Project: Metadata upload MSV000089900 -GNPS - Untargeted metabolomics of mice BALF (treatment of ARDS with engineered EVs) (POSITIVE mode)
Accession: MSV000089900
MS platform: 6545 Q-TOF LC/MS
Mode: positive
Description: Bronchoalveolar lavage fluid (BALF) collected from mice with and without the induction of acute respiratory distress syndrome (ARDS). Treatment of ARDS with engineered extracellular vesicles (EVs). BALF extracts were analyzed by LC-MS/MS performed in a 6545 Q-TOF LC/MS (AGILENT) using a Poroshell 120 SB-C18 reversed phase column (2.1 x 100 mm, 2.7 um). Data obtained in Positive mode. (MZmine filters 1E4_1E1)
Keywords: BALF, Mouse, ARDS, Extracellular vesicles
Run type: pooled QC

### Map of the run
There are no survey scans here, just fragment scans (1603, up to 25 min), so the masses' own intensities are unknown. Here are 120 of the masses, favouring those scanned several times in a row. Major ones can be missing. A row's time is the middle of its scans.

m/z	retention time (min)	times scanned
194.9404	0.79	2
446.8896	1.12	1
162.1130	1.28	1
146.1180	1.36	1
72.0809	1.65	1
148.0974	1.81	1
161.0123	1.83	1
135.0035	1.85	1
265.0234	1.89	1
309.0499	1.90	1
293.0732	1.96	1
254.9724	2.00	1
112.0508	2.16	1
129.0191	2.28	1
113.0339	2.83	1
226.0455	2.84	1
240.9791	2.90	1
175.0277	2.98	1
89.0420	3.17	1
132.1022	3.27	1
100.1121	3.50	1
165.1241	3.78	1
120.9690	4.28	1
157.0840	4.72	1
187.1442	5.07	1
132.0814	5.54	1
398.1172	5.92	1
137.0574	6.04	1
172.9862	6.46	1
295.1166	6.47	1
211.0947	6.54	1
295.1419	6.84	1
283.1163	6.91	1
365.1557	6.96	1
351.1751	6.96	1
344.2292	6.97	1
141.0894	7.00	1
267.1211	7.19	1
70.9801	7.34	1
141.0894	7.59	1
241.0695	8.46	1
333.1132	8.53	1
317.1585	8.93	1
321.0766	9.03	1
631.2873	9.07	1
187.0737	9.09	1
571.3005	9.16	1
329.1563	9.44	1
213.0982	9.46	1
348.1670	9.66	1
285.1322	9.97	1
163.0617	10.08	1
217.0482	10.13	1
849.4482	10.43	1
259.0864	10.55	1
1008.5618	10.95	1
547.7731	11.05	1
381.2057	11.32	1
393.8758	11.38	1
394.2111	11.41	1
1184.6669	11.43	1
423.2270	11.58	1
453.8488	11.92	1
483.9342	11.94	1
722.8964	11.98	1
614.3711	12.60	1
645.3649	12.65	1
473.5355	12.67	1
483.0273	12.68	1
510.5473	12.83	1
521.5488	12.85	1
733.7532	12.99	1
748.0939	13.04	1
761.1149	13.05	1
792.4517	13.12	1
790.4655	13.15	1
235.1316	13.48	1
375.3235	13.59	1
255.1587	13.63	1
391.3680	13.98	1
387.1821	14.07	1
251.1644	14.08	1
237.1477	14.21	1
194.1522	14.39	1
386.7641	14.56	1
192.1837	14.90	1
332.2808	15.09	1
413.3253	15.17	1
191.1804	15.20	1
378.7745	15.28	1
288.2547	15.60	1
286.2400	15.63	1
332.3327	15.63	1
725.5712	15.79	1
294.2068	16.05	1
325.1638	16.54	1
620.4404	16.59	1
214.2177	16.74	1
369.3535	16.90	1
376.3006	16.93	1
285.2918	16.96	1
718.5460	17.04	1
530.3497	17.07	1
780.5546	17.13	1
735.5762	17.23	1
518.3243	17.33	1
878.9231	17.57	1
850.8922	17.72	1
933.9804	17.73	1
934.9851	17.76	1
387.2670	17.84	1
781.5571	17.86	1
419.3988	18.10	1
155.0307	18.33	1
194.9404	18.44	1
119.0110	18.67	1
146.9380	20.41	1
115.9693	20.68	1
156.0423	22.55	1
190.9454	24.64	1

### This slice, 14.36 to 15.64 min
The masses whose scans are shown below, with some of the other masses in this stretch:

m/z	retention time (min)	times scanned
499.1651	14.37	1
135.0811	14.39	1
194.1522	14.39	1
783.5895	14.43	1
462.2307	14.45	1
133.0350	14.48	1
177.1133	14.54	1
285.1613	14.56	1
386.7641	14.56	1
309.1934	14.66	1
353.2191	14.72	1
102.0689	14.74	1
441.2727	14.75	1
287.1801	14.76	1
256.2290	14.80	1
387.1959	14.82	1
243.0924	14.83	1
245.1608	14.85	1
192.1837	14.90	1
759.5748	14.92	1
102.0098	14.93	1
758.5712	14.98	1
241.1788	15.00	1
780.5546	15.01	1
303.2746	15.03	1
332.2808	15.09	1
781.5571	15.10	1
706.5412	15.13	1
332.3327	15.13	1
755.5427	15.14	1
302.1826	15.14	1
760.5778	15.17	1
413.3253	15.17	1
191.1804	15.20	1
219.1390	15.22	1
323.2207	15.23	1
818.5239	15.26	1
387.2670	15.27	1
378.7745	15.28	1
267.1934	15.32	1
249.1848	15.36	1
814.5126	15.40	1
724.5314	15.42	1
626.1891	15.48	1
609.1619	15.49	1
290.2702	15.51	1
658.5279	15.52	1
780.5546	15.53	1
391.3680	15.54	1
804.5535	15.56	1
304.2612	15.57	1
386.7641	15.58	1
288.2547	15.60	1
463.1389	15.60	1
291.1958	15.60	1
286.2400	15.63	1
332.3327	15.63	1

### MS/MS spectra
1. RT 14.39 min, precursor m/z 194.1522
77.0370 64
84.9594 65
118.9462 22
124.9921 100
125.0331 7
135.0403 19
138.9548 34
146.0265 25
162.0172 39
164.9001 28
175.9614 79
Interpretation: Ion formula probably C10H21NNaO+. This ion alone may not settle the call. Much of the strong signal is not assigned to this ion.

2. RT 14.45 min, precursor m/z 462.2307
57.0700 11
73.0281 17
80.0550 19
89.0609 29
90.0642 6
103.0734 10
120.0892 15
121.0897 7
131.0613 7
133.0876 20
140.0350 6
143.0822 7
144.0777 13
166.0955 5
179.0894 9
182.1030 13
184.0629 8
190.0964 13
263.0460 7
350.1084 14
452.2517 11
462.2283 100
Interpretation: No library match. Formula: undetermined.

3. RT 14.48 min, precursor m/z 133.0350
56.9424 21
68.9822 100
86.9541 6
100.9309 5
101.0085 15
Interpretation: Likely magnesium adduct ion: MgC3H9O4+. Estimated probability 0.74.

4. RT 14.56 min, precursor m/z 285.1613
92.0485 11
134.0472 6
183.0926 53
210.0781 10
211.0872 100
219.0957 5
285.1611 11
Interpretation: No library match. Ranked ion formulas (unconfirmed): C17H21N2O2+, score 0.92. Top candidate: [M+H]+ of C17H20N2O2. Under C17H21N2O2+: assigned ions: 211.0872 C13H11N2O+, 183.0926 C12H11N2+.

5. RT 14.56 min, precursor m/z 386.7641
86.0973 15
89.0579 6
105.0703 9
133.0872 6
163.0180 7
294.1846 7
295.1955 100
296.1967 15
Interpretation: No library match. Formula: undetermined.

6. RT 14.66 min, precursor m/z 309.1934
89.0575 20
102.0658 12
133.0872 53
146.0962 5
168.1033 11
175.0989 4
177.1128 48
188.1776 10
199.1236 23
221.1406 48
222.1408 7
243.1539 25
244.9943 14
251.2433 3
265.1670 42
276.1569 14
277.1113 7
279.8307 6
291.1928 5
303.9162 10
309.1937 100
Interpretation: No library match. Ranked ion formulas (unconfirmed): C15H25N4O3+, score 0.28.

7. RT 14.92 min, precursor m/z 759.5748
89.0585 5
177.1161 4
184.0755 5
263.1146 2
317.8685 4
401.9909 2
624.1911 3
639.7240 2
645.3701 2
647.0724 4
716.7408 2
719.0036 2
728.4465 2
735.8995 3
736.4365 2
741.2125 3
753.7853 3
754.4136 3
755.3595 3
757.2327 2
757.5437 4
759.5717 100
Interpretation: Ion formula probably C42H81NO8P+. The selected precursor is its M+1 isotope peak.

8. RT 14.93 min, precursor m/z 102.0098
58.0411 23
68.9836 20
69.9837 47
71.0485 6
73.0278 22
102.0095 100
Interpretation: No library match. Formula: undetermined. Precursor loses CH4O to 69.9837.

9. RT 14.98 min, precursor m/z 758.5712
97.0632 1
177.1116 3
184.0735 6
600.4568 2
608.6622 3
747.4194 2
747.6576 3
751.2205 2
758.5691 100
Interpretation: Lipid: PC 34:2 (C42H80NO8P, [M+H]+).
Peak formulas, by exact mass:
  184.0735: C5H15NO4P+
  758.5691: precursor

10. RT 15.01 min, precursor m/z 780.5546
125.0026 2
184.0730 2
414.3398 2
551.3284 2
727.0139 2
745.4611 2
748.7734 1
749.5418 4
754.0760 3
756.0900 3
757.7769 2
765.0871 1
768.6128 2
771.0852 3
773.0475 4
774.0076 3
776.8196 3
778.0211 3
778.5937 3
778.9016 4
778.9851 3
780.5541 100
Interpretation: Elutes with scan 9, and the two masses fit one molecule, C42H80NO8P, as [M+H]+ there and [M+Na]+ here. The ion is then C42H80NNaO8P+.

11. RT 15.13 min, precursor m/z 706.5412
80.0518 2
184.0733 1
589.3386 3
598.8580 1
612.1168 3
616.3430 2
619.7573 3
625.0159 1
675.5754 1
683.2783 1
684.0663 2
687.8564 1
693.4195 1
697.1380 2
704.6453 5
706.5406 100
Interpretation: Ion formula probably C38H77NO8P+.

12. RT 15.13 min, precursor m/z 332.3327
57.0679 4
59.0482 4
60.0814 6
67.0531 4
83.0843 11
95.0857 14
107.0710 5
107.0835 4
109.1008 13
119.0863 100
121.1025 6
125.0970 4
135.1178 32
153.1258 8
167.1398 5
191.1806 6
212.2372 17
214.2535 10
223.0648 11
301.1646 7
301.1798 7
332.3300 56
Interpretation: Ion C23H42N+, likely [M]+ of C23H42N; structure open. Estimated probability 0.94.
Structure candidates for C23H42N [M]+, most likely first:
  dodecyl-[(4-ethylphenyl)methyl]-dimethylazanium, CCCCCCCCCCCC[N+](C)(C)Cc1ccc(CC)cc1: 0.48
  something else: 0.52
Peak formulas, by exact mass:
  60.0814: C3H10N+
  95.0857: C7H11+
  109.1008: C8H13+
  119.0863: C9H11+
  121.1025: C9H13+
  135.1178: C10H15+
  191.1806: C14H23+
  212.2372: C14H30N+
  214.2535: C14H32N+
  332.3300: precursor

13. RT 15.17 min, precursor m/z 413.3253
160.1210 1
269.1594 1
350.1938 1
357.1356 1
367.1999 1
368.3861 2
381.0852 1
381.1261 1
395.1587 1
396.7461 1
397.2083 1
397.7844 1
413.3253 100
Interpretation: Ion formula probably C22H46NaO5+. This ion alone may not settle the call.

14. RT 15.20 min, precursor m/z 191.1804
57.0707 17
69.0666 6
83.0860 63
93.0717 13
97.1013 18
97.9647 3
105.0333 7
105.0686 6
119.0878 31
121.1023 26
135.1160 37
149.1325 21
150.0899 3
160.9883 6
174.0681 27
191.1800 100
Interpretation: Composition C14H23+; not identified further. Estimated probability 0.93.
Peak formulas, by exact mass:
  57.0707: C4H9+
  83.0860: C6H11+
  97.1013: C7H13+ (C7H10 lost)
  121.1023: C9H13+ (C5H10 lost)
  149.1325: C11H17+ (C3H6 lost)
  191.1800: precursor

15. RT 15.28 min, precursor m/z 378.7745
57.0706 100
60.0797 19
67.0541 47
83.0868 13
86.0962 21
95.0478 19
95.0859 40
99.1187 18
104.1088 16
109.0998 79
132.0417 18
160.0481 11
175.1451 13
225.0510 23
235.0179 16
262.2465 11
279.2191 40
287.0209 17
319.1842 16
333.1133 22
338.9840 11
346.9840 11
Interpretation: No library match. Formula: undetermined.

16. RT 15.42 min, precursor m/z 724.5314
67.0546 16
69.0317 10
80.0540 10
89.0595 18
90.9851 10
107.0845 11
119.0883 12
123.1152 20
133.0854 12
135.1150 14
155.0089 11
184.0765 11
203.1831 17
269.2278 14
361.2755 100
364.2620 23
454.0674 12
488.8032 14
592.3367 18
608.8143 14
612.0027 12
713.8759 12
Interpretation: Composition C41H75NO7P+; not identified further.

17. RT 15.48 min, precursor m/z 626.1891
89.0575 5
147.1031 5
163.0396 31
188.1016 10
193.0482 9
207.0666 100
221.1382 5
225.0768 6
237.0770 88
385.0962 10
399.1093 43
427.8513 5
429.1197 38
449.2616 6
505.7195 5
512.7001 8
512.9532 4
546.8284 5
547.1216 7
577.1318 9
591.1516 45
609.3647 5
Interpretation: Ion C31H32NO13+, likely [M+NH4]+ of C31H28O13; structure open. Estimated probability 0.91.
Structure candidates for C31H28O13 [M+NH4]+, most likely first:
  COC(=O)c1ccc(C(=O)OCCOC(=O)c2ccc(C(=O)OCCOC(=O)c3ccc(C(=O)OCCO)cc3)cc2)cc1 (in silico): 0.15
  something else: 0.85
Peak formulas, by exact mass:
  163.0396: C9H7O3+
  207.0666: C11H11O4+
  221.1382: C10H21O5+
  225.0768: C11H13O5+
  237.0770: C12H13O5+
  399.1093: C21H19O8+
  429.1197: C22H21O9+
  547.1216: C29H23O11+
  577.1318: C30H25O12+
  591.1516: C31H27O12+ (H2O + NH3 lost)

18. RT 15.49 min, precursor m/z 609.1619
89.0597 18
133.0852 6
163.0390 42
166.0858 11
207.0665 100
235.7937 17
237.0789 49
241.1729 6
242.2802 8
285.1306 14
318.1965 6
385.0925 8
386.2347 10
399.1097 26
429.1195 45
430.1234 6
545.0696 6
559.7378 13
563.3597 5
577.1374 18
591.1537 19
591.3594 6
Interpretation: Elutes with scan 17, and together they fit one molecule, C31H28O13, as [M+NH4]+ there and [M+H]+ here. The ion is then C31H29O13+.
Peak formulas, by exact mass:
  89.0597: C4H9O2+
  163.0390: C9H7O3+
  207.0665: C11H11O4+
  385.0925: C20H17O8+
  399.1097: C21H19O8+
  429.1195: C22H21O9+
  577.1374: C30H25O12+ (CH4O lost)
  591.1537: C31H27O12+ (H2O lost)

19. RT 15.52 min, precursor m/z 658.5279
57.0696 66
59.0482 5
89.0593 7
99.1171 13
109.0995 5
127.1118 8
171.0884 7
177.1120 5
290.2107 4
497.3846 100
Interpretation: [M+NH4]+ of C37H68O8; a weak lead is CCCCC(CC)C(=O)OCC(COC(=O)C(CC)CCCC)(COC(=O)C(CC)CCCC)COC(=O)C(CC)CCCC or something close to it. Estimated probability 0.51. Likely class: Carboxylic acids and derivatives.
Structure candidates for C37H68O8 [M+NH4]+, most likely first:
  CCCCC(CC)C(=O)OCC(COC(=O)C(CC)CCCC)(COC(=O)C(CC)CCCC)COC(=O)C(CC)CCCC: 0.43
  CCCC(CCC)C(=O)OCC(COC(=O)C(CCC)CCC)(COC(=O)C(CCC)CCC)COC(=O)C(CCC)CCC: 0.13
  CC(C)C(C(=O)OCC(COC(=O)C(C(C)C)C(C)C)(COC(=O)C(C(C)C)C(C)C)COC(=O)C(C(C)C)C(C)C)C(C)C: 0.05
  [3-octanoyloxy-2,2-bis(octanoyloxymethyl)propyl] octanoate, CCCCCCCC(=O)OCC(COC(=O)CCCCCCC)(COC(=O)CCCCCCC)COC(=O)CCCCCCC: 0.04
  something else: 0.35
Peak formulas, by exact mass:
  57.0696: C4H9+
  99.1171: C7H15+
  127.1118: C8H15O+
  290.2107: C18H28NO2+
  497.3846: C29H53O6+

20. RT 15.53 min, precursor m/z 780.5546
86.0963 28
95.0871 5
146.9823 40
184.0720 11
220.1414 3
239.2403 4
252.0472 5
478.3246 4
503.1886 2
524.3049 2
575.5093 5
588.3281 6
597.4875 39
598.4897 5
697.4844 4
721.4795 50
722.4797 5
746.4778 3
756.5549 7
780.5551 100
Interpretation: Ion C42H80NNaO8P+, likely [M+Na]+ of C42H80NO8P; structure open. Estimated probability 0.95.
Peak formulas, by exact mass:
  86.0963: C5H12N+
  146.9823: C2H5NaO4P+
  575.5093: C40H65NO+•
  697.4844: C39H70O8P+
  721.4795: C39H71NaO8P+ (C3H9N lost)
  780.5551: precursor

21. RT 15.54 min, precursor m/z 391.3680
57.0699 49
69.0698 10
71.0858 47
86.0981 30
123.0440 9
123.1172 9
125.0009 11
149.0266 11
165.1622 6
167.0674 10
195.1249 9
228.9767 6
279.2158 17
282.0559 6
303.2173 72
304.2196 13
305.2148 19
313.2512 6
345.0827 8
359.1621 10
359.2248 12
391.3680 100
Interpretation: Composition C23H48N2NaO+; not identified further. This ion alone may not settle the call.

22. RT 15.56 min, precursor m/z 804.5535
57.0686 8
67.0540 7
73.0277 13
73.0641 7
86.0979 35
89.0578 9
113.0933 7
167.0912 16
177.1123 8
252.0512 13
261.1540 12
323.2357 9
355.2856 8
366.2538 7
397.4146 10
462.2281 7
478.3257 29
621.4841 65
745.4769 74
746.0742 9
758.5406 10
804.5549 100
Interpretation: Ion C44H80NNaO8P+, likely [M+Na]+ of C44H80NO8P; structure open. Estimated probability 0.74. Likely class: Glycerophospholipids.
Peak formulas, by exact mass:
  67.0540: C5H7+
  73.0277: C3H5O2+
  73.0641: C4H9O+
  167.0912: C6H15O5+
  355.2856: C21H39O4+
  462.2281: C21H37NO8P+
  478.3257: C22H50NNaO6P+
  745.4769: C41H71NaO8P+ (C3H9N lost)
  804.5549: precursor

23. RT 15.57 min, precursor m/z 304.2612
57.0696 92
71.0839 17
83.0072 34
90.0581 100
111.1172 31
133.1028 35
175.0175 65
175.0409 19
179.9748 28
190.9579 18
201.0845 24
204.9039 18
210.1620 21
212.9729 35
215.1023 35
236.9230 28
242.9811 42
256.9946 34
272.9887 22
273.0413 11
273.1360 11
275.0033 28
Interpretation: Ion formula probably C18H35NNaO+. This ion alone may not settle the call. Much of the strong signal is not assigned to this ion.

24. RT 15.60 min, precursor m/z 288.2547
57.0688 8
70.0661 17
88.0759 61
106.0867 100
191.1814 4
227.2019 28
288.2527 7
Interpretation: [M+H]+ of Lauryl diethanolamide (C16H33NO3); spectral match. CCCCCCCCCCCC(=O)N(CCO)CCO Chain isomers are possible.
Peak formulas, by exact mass:
  70.0661: C4H8N+
  88.0759: C4H10NO+
  106.0867: C4H12NO2+
  227.2019: C14H27O2+ (C2H7NO lost)
  288.2527: precursor

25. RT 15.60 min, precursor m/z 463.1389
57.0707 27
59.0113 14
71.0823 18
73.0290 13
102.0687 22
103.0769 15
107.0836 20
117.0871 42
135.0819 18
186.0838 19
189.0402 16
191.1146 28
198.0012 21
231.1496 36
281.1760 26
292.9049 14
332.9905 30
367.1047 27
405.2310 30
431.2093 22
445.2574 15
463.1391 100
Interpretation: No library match. Formula: undetermined.

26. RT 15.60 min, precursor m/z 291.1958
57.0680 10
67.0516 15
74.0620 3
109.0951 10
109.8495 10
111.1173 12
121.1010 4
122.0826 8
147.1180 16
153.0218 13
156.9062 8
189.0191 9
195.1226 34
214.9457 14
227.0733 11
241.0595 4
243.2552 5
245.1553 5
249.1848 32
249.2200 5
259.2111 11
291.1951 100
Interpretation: Ion formula probably C18H27O3+. This scan alone may not settle the call.

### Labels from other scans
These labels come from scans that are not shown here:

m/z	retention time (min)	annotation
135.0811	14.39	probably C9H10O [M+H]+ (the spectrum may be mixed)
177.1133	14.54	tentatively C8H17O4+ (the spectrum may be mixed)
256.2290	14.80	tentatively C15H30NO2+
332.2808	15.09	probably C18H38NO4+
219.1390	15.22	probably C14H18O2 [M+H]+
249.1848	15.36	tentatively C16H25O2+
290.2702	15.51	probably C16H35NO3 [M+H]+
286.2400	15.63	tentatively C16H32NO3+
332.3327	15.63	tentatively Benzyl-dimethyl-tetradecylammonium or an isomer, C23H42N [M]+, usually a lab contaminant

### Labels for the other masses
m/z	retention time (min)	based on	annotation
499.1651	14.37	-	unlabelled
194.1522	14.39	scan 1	tentatively C10H21NNaO+ (the spectrum may be mixed)
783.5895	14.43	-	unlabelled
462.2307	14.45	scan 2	unlabelled
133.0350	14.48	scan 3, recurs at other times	probably a magnesium adduct ion (perhaps background, or a peak's tail)
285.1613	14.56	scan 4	unlabelled
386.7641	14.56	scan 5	unlabelled
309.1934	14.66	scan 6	unlabelled
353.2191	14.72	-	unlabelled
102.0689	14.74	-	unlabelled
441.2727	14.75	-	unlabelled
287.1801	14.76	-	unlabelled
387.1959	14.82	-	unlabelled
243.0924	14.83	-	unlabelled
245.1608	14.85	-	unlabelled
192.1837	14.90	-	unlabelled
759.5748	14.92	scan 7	perhaps an isotope peak of C42H81NO8P+
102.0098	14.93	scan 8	unlabelled
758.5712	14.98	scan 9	PC 34:2, C42H80NO8P [M+H]+
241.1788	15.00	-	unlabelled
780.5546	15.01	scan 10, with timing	probably [M+Na]+ of the molecule that gives 758.5712 (PC 34:2)
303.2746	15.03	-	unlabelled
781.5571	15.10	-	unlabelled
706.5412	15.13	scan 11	tentatively C38H77NO8P+
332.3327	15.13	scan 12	probably C23H42N [M]+
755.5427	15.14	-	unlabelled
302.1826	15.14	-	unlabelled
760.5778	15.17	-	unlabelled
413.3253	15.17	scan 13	tentatively C22H46NaO5+
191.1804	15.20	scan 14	C14H23+
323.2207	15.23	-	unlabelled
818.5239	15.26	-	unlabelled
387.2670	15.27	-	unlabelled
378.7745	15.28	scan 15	unlabelled
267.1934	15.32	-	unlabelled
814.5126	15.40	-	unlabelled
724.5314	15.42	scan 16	probably C41H75NO7P+
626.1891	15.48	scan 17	probably C31H28O13 [M+NH4]+
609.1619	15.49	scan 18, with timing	probably [M+H]+ of the molecule that gives 626.1891 (C31H28O13)
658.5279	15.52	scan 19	tentatively CCCCC(CC)C(=O)OCC(COC(=O)C(CC)CCCC)(COC(=O)C(CC)CCCC)COC(=O)C(CC)CCCC or an isomer, C37H68O8 [M+NH4]+, usually a lab contaminant
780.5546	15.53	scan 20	probably C42H80NO8P [M+Na]+
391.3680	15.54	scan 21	probably C23H48N2NaO+
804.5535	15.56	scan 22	probably C44H80NO8P [M+Na]+
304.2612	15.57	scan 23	tentatively C18H35NNaO+ (the spectrum may be mixed)
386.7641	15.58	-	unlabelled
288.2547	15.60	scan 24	putatively Lauryl diethanolamide or an isomer, C16H33NO3 [M+H]+, usually a lab contaminant
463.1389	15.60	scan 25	unlabelled
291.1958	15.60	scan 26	tentatively C18H27O3+

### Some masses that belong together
- At 14.98 min, 2 masses probably come from one molecule, PC 34:2 (C42H80NO8P): 758.5712 [M+H]+ and 780.5546 [M+Na]+.
- At 15.48 min, 2 masses probably come from one molecule, C31H28O13: 626.1891 [M+NH4]+ and 609.1619 [M+H]+.